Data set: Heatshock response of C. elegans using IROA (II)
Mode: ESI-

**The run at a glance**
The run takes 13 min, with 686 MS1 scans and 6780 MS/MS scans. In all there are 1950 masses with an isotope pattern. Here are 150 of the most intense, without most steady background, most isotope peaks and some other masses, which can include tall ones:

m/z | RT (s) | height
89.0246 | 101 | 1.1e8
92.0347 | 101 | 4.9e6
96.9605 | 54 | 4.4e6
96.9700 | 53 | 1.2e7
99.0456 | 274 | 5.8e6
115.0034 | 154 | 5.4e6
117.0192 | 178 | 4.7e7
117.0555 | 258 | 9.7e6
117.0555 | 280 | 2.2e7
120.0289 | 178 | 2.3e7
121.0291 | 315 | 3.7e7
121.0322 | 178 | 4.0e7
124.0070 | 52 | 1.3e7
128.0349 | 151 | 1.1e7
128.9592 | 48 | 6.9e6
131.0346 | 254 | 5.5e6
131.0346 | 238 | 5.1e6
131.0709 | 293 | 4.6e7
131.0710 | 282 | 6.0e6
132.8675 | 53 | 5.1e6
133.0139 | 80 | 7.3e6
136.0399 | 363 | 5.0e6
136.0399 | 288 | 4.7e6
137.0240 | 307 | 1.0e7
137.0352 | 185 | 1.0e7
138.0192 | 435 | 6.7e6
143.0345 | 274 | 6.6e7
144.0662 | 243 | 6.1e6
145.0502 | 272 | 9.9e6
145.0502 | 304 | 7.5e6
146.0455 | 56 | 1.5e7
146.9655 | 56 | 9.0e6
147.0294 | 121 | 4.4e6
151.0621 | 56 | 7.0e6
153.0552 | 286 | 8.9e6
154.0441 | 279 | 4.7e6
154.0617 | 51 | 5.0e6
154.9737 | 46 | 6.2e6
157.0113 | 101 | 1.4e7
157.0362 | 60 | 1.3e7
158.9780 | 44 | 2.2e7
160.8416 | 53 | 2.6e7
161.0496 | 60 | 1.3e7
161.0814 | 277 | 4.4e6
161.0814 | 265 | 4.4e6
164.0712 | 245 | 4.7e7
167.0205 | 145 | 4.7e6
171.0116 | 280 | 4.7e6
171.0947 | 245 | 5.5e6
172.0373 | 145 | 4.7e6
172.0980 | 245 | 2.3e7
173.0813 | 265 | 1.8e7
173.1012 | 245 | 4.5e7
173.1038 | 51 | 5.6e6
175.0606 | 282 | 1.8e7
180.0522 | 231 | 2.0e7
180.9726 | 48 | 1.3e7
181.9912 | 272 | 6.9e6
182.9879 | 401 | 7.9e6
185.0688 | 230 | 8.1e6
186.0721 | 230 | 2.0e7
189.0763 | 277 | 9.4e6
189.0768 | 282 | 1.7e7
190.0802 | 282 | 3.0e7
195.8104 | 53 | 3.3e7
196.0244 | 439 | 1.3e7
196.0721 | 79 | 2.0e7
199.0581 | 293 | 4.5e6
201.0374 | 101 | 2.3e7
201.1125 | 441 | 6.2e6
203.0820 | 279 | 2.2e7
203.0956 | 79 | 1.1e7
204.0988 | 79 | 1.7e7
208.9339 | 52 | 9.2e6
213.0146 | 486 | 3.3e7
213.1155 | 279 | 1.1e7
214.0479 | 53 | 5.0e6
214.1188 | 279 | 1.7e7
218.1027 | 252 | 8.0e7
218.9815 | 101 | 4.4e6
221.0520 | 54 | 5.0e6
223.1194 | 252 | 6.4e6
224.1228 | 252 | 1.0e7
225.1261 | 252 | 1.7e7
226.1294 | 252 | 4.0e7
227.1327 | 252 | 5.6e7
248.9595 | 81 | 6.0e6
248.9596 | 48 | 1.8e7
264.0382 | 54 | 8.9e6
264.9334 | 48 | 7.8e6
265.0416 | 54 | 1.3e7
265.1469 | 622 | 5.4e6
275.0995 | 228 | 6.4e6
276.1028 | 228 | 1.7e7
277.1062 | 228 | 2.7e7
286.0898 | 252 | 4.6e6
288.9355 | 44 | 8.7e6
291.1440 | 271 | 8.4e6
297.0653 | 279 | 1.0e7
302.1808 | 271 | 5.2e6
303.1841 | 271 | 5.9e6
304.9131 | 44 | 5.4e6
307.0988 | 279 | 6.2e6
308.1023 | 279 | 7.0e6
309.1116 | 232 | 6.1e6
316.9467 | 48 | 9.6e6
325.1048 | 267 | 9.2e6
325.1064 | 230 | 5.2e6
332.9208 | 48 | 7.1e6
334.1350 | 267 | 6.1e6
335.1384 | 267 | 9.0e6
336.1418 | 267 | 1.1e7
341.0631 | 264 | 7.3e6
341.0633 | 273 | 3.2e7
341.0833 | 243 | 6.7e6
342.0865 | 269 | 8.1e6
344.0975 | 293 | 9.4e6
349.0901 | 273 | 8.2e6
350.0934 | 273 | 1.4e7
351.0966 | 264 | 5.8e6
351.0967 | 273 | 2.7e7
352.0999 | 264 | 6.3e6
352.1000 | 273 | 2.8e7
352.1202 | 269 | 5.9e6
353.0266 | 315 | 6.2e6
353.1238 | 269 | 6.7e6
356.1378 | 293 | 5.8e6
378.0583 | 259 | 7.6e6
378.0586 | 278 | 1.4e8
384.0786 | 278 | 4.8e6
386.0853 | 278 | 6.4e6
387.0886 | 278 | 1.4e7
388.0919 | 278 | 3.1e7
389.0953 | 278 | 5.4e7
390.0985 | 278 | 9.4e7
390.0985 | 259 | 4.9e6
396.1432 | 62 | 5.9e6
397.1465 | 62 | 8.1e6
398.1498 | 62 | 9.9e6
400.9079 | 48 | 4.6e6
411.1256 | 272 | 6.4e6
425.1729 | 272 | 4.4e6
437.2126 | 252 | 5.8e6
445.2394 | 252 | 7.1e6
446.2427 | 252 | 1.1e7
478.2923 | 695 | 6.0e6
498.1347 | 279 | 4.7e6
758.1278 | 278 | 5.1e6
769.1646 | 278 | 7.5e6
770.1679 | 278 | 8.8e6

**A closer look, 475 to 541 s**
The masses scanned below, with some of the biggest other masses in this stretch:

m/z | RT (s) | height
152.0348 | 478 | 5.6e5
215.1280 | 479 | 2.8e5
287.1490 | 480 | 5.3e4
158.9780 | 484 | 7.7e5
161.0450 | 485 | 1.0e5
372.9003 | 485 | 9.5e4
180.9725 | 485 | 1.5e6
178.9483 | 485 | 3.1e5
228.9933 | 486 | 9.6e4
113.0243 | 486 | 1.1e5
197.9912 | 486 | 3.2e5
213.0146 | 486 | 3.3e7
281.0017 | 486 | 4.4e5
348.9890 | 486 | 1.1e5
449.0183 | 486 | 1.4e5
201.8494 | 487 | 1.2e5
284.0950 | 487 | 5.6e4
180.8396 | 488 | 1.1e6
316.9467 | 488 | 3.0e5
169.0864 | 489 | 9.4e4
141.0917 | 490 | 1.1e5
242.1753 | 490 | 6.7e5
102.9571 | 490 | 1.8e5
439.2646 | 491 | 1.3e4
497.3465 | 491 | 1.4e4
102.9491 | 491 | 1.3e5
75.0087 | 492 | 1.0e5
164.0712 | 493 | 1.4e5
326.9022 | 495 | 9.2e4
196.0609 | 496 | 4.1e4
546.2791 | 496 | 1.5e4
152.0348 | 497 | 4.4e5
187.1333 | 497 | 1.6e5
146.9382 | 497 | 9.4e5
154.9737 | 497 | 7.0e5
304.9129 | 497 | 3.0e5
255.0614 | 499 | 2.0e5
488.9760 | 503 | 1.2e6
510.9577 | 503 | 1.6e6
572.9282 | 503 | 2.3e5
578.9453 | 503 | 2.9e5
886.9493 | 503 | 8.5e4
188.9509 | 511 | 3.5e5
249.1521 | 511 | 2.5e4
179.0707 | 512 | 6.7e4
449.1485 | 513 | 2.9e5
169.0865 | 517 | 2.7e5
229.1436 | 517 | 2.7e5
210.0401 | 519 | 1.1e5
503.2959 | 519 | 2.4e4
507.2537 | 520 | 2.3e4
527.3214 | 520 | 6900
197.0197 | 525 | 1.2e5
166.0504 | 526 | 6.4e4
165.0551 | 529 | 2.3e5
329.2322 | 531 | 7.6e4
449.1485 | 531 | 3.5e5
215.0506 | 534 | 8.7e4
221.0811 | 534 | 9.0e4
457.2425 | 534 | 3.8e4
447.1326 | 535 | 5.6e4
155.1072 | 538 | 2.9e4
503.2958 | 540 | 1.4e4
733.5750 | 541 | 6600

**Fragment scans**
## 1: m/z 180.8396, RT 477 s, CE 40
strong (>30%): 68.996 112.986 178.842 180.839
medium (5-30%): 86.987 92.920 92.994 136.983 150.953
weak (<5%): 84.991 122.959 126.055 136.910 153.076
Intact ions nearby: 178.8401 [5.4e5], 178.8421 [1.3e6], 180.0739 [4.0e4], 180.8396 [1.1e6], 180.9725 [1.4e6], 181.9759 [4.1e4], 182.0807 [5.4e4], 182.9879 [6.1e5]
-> Reads as inorganic or metal-containing ion. The spectrum may be mixed.

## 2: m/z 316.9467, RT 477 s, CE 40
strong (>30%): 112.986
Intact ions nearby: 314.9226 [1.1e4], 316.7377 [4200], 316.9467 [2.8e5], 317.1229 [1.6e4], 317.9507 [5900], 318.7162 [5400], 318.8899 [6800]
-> Reads as inorganic or metal-containing ion. A better scan would help confirm this.

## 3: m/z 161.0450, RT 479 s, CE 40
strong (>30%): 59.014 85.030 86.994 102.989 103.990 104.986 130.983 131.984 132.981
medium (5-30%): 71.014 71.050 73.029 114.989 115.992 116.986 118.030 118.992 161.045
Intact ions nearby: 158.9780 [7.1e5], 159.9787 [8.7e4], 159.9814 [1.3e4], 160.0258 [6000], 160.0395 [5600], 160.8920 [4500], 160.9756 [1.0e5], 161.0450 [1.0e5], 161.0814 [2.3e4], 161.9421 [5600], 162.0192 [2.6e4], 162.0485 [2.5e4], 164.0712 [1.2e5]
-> Not annotated. The spectrum may be mixed.

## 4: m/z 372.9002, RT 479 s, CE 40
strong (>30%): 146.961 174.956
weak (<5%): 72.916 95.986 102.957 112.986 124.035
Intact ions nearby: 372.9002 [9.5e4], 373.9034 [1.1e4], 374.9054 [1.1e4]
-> Reads as inorganic or metal-containing ion.

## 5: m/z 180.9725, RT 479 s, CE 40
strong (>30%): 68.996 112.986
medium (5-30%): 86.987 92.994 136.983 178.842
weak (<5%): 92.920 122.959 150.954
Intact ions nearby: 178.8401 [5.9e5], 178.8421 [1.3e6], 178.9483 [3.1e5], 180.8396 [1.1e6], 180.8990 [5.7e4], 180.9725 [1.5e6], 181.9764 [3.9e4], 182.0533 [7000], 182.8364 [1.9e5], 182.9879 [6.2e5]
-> [M-H+HCOONa]- of C2HF3O2, probably Trifluoroacetic acid, O=C(O)C(F)(F)F. This ion alone may not settle the call.
Peak formulas, by exact mass:
- 68.996 = CF3-
- 86.987 = CHFNaO2-
- 112.986 = C2F3O2-
- 136.983 = C2HF3NaO2-

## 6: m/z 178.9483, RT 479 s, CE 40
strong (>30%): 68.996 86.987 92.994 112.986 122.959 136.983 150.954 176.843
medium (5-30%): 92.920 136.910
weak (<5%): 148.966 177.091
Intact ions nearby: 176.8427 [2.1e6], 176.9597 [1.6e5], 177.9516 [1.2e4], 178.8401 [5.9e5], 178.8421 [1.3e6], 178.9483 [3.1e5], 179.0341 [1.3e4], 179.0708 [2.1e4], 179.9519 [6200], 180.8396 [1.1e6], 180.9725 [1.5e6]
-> Reads as inorganic or metal-containing ion. The spectrum may be mixed.

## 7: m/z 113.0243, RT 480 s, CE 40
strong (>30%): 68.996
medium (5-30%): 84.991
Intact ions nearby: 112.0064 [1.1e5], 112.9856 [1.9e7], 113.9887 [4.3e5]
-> Tentative composition C5H5O3-. Some main peaks are unassigned, so the spectrum may be mixed. The spectrum may be mixed.

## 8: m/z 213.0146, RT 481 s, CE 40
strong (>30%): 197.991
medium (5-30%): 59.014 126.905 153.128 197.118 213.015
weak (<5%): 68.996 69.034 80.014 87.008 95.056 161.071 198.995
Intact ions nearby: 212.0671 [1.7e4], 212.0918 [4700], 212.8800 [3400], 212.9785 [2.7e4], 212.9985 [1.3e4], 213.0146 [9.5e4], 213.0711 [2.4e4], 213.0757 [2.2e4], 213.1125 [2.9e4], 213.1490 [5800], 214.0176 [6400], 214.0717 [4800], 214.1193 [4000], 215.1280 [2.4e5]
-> Tentative composition C7H5N2O6-. This spectrum alone may not be enough to confirm it. The spectrum may be mixed.
Peak formulas, by exact mass:
- 80.014 = C4H2NO-
- 213.015 = C7H5N2O6- (precursor)

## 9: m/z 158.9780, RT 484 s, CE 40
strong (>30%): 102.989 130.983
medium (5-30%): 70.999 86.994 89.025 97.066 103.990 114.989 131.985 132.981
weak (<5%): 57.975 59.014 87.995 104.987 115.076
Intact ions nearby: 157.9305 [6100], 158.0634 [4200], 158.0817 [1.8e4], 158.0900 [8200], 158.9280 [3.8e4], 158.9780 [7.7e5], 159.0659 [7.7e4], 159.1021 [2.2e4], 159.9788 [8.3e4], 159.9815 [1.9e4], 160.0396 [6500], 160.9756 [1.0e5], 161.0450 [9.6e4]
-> Precursor loses CO to 130.983, CO2 to 114.989.

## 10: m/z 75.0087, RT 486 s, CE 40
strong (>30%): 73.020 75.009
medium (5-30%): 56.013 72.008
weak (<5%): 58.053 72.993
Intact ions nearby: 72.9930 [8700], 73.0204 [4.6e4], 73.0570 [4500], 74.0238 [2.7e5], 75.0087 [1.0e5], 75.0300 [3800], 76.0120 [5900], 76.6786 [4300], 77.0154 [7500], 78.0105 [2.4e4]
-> Tentative composition C2H3O3-.

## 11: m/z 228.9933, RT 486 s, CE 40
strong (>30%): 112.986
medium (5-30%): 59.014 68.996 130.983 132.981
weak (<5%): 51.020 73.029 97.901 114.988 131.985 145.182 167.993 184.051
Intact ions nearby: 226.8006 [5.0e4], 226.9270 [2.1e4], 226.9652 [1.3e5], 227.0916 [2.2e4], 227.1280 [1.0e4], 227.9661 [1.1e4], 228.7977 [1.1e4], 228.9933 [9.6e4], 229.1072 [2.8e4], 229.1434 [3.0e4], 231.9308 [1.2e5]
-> The ion is C4H3F6O4-. This ion alone may not settle the call.
Peak formulas, by exact mass:
- 59.014 = C2H3O2-
- 68.996 = CF3-
- 112.986 = C2F3O2-

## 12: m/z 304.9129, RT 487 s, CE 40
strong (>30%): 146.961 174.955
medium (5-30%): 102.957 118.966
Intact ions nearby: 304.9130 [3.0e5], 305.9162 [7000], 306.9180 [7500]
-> Reads as inorganic or metal-containing ion.

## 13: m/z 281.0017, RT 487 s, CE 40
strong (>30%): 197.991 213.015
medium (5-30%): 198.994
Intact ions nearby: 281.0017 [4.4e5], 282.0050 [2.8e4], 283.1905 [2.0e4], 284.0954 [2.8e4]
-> Comes out with scan 8, and the two masses fit one molecule, C7H6N2O6, as [M-H]- there and [M-H+HCOONa]- here. So this ion is probably C8H6N2NaO8-.
Peak formulas, by exact mass:
- 213.015 = C7H5N2O6-

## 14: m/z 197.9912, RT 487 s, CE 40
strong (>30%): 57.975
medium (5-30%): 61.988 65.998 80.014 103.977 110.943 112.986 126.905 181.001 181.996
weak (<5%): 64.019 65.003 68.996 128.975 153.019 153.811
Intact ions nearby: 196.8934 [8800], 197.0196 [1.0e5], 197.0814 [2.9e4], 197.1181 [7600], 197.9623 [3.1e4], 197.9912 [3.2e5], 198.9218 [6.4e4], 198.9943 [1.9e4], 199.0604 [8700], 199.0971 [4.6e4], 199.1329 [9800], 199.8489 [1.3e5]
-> Elutes with scan 13, which has this ion among its fragments, so it may be a piece formed before the scan. From this scan alone: Reads as inorganic or metal-containing ion.

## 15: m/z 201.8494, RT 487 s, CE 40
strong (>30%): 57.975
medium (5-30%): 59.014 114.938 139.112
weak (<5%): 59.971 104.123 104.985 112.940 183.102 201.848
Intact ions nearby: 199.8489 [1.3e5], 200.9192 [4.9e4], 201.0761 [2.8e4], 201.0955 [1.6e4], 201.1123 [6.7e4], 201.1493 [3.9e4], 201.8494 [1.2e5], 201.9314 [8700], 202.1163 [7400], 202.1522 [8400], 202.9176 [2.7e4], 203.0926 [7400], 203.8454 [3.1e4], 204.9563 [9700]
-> Reads as inorganic or metal-containing ion. The spectrum may be mixed.

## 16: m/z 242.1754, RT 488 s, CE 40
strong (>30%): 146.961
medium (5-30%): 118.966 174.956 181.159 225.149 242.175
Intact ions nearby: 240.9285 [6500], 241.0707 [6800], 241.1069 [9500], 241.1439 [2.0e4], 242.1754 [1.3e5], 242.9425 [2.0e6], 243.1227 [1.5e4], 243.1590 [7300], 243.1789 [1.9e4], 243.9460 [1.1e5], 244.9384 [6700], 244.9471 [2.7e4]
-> C13H24NO3-; most likely C13H25NO3 as [M-H]-. No structure assigned. Some main peaks are unassigned, so the spectrum may be mixed. The spectrum may be mixed.

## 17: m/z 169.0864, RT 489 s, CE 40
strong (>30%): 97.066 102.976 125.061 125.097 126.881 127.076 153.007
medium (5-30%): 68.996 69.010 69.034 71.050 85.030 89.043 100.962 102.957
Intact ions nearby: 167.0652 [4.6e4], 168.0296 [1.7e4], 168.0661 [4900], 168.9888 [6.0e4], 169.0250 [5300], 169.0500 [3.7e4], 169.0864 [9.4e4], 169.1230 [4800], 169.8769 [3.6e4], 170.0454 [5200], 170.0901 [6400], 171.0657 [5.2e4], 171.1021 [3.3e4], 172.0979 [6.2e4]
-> The ion is C9H13O3-. The spectrum may be mixed.

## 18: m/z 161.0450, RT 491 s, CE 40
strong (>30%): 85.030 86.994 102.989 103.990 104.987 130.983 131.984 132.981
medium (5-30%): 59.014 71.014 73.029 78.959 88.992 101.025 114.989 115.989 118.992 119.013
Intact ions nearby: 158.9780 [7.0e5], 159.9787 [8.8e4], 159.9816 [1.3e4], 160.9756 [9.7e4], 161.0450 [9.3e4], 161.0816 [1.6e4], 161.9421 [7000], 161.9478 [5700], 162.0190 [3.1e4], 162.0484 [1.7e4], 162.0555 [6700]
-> Tentative composition C6H9O5-. Some main peaks are unassigned, so the spectrum may be mixed. The spectrum may be mixed.

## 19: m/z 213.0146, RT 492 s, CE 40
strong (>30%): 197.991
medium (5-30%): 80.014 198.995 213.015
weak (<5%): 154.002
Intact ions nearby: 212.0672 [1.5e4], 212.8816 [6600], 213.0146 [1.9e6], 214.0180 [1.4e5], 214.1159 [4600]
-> Elutes with scan 13, and the two masses fit one molecule, C7H6N2O6, as [M-H+HCOONa]- there and [M-H]- here. So this ion is probably C7H5N2O6-.
Peak formulas, by exact mass:
- 80.014 = C4H2NO-
- 213.015 = C7H5N2O6- (precursor)
Ranked candidates for C7H6N2O6 [M-H]-:
- 2-Methoxy-4,6-dinitrophenol, COc1cc([N+](=O)[O-])cc([N+](=O)[O-])c1O (10%)
- 3,5-dinitroguaiacol, COc1c(O)cc([N+](=O)[O-])cc1[N+](=O)[O-] (6%)
- 2-methoxy-3,4-dinitrophenol, COc1c(O)ccc([N+](=O)[O-])c1[N+](=O)[O-] (4%)
- not listed (80%)

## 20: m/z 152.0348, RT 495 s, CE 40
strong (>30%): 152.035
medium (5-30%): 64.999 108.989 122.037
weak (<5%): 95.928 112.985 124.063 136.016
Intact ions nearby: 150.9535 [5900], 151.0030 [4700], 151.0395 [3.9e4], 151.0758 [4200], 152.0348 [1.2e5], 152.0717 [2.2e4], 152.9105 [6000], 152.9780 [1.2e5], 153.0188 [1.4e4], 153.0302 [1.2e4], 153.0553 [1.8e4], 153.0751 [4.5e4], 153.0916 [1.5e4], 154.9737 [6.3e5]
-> C7H6NO3-; most likely C7H7NO3 as [M-H]-. No structure assigned.

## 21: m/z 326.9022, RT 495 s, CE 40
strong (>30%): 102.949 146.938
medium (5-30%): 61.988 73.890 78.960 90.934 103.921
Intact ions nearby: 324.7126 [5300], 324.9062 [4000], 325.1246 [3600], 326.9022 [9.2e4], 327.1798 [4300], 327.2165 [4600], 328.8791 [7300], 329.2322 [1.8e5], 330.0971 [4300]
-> Reads as inorganic or metal-containing ion.

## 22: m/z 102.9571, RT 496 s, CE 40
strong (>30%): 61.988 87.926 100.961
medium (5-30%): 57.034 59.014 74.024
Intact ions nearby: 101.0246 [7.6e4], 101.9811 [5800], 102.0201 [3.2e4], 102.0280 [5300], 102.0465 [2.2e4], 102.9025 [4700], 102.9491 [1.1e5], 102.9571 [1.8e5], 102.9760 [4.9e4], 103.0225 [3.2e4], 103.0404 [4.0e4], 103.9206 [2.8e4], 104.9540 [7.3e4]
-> Unassigned. The spectrum may be mixed.

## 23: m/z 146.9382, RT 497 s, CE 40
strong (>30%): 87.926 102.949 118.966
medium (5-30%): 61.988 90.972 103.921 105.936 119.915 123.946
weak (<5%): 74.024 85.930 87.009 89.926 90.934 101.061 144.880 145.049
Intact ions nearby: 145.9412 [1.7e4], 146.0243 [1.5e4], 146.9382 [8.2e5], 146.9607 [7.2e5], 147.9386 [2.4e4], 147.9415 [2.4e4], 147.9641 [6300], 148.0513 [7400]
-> Reads as inorganic or metal-containing ion. The spectrum may be mixed.

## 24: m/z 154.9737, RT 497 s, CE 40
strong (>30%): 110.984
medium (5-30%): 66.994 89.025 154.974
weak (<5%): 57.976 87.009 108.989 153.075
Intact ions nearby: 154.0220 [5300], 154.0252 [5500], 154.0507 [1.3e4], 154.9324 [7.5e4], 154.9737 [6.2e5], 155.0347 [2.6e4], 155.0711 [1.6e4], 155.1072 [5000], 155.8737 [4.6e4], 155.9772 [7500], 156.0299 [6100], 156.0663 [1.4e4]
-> Precursor loses CO2 to 110.984.

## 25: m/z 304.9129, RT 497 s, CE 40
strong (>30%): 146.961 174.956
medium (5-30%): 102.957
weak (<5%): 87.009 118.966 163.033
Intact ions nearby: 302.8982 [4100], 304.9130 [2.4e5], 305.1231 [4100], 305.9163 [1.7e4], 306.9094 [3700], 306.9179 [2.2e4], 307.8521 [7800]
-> Reads as inorganic or metal-containing ion.

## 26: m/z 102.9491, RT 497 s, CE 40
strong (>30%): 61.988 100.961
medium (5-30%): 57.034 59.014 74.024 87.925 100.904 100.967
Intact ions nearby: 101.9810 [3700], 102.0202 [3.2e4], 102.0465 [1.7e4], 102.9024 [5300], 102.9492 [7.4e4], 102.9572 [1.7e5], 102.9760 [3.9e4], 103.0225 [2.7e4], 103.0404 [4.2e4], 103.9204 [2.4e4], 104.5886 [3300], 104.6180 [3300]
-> No confident match or formula. The spectrum may be mixed.

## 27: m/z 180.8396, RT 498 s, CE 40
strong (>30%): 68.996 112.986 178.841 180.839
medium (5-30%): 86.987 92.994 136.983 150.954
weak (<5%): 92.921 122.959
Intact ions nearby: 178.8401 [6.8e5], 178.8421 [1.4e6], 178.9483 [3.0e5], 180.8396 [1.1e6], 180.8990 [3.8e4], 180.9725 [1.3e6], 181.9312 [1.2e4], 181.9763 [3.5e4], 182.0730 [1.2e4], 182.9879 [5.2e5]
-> Reads as inorganic or metal-containing ion. The spectrum may be mixed.

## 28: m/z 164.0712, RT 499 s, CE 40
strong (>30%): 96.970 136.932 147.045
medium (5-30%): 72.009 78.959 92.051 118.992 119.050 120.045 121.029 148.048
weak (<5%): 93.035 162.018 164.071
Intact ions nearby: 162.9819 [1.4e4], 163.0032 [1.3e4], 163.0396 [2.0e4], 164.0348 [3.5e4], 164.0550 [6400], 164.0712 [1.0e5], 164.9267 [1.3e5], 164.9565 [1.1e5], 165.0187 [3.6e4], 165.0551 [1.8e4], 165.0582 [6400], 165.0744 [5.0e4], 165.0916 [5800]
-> Precursor loses NH3 to 147.045.

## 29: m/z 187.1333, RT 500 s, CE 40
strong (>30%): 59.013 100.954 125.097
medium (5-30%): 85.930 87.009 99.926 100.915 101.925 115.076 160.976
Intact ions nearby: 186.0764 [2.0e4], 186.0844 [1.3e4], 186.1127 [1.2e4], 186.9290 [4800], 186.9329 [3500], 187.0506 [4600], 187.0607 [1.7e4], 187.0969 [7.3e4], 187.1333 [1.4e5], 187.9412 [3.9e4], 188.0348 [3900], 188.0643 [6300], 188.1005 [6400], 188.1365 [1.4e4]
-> The ion is C10H19O3-.
Peak formulas, by exact mass:
- 59.013 = C2H3O2-
- 87.009 = C3H3O3-
- 115.076 = C6H11O2-
- 125.097 = C8H13O-

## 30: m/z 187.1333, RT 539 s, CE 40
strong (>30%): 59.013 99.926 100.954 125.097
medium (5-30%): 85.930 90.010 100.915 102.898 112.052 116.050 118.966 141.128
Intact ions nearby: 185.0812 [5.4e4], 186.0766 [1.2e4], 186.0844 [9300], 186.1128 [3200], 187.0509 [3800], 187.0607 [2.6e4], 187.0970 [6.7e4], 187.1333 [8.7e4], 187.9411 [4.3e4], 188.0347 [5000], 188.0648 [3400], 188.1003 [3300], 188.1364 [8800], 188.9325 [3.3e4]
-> The ion is C10H19O3-.
Peak formulas, by exact mass:
- 59.013 = C2H3O2-
- 125.097 = C8H13O-
- 141.128 = C9H17O-

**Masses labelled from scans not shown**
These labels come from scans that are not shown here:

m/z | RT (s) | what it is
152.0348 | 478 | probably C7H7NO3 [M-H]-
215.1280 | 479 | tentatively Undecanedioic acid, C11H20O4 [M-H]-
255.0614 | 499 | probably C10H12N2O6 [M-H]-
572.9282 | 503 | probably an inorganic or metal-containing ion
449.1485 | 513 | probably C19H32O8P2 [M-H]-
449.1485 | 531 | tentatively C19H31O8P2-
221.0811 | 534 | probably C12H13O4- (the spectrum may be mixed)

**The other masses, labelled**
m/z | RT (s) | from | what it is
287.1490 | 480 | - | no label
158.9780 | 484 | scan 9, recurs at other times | no label (perhaps background, or a peak's tail)
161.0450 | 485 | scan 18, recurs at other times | tentatively C6H9O5- (the spectrum may be mixed) (perhaps background, or a peak's tail)
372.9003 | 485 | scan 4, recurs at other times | probably an inorganic or metal-containing ion (perhaps background, or a peak's tail)
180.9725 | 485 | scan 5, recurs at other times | likely Trifluoroacetic acid, C2HF3O2 [M-H+HCOONa]-, usually a lab contaminant (perhaps background, or a peak's tail)
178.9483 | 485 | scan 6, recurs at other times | probably an inorganic or metal-containing ion (perhaps background, or a peak's tail)
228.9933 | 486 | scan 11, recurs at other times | probably C4H3F6O4- (perhaps background, or a peak's tail)
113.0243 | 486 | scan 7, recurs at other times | tentatively C5H5O3- (the spectrum may be mixed) (perhaps background, or a peak's tail)
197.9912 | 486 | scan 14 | probably an inorganic or metal-containing ion
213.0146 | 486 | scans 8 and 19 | probably C7H6N2O6 [M-H]-
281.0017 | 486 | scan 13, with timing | probably [M-H+HCOONa]- of the molecule that gives 213.0146 (C7H6N2O6)
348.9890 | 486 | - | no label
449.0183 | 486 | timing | probably [2M+Na-2H]- of the molecule that gives 213.0146 (C7H6N2O6)
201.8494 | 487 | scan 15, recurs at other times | probably an inorganic or metal-containing ion (perhaps background, or a peak's tail)
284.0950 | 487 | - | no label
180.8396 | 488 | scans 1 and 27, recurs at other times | probably an inorganic or metal-containing ion (perhaps background, or a peak's tail)
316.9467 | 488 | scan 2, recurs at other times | probably an inorganic or metal-containing ion (perhaps background, or a peak's tail)
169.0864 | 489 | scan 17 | probably C9H13O3- (the spectrum may be mixed)
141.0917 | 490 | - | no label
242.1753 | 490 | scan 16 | probably C13H25NO3 [M-H]- (the spectrum may be mixed)
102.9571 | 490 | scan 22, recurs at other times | no label (perhaps background, or a peak's tail)
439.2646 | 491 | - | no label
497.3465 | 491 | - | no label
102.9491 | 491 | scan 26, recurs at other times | no label (perhaps background, or a peak's tail)
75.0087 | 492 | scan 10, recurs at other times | tentatively C2H3O3- (perhaps background, or a peak's tail)
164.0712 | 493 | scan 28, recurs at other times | no label (perhaps background, or a peak's tail)
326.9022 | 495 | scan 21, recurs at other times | probably an inorganic or metal-containing ion (perhaps background, or a peak's tail)
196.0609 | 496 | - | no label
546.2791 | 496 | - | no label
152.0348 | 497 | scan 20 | probably C7H7NO3 [M-H]-
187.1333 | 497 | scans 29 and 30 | C10H19O3-
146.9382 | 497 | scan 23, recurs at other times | probably an inorganic or metal-containing ion (perhaps background, or a peak's tail)
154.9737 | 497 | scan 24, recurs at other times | no label (perhaps background, or a peak's tail)
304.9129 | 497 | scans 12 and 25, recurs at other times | probably an inorganic or metal-containing ion (perhaps background, or a peak's tail)
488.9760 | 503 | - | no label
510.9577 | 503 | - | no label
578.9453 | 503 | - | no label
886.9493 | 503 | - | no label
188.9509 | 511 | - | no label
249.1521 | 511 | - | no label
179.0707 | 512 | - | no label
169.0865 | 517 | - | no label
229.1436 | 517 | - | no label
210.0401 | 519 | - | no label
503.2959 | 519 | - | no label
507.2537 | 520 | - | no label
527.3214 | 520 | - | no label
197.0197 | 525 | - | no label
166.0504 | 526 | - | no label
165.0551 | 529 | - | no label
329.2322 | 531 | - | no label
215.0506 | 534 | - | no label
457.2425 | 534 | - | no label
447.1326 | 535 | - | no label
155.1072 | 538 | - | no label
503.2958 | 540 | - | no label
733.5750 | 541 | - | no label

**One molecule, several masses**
- At 486 s, 3 masses probably come from one molecule, C7H6N2O6: 213.0146 [M-H]-, 281.0017 [M-H+HCOONa]- and 449.0183 [2M+Na-2H]-.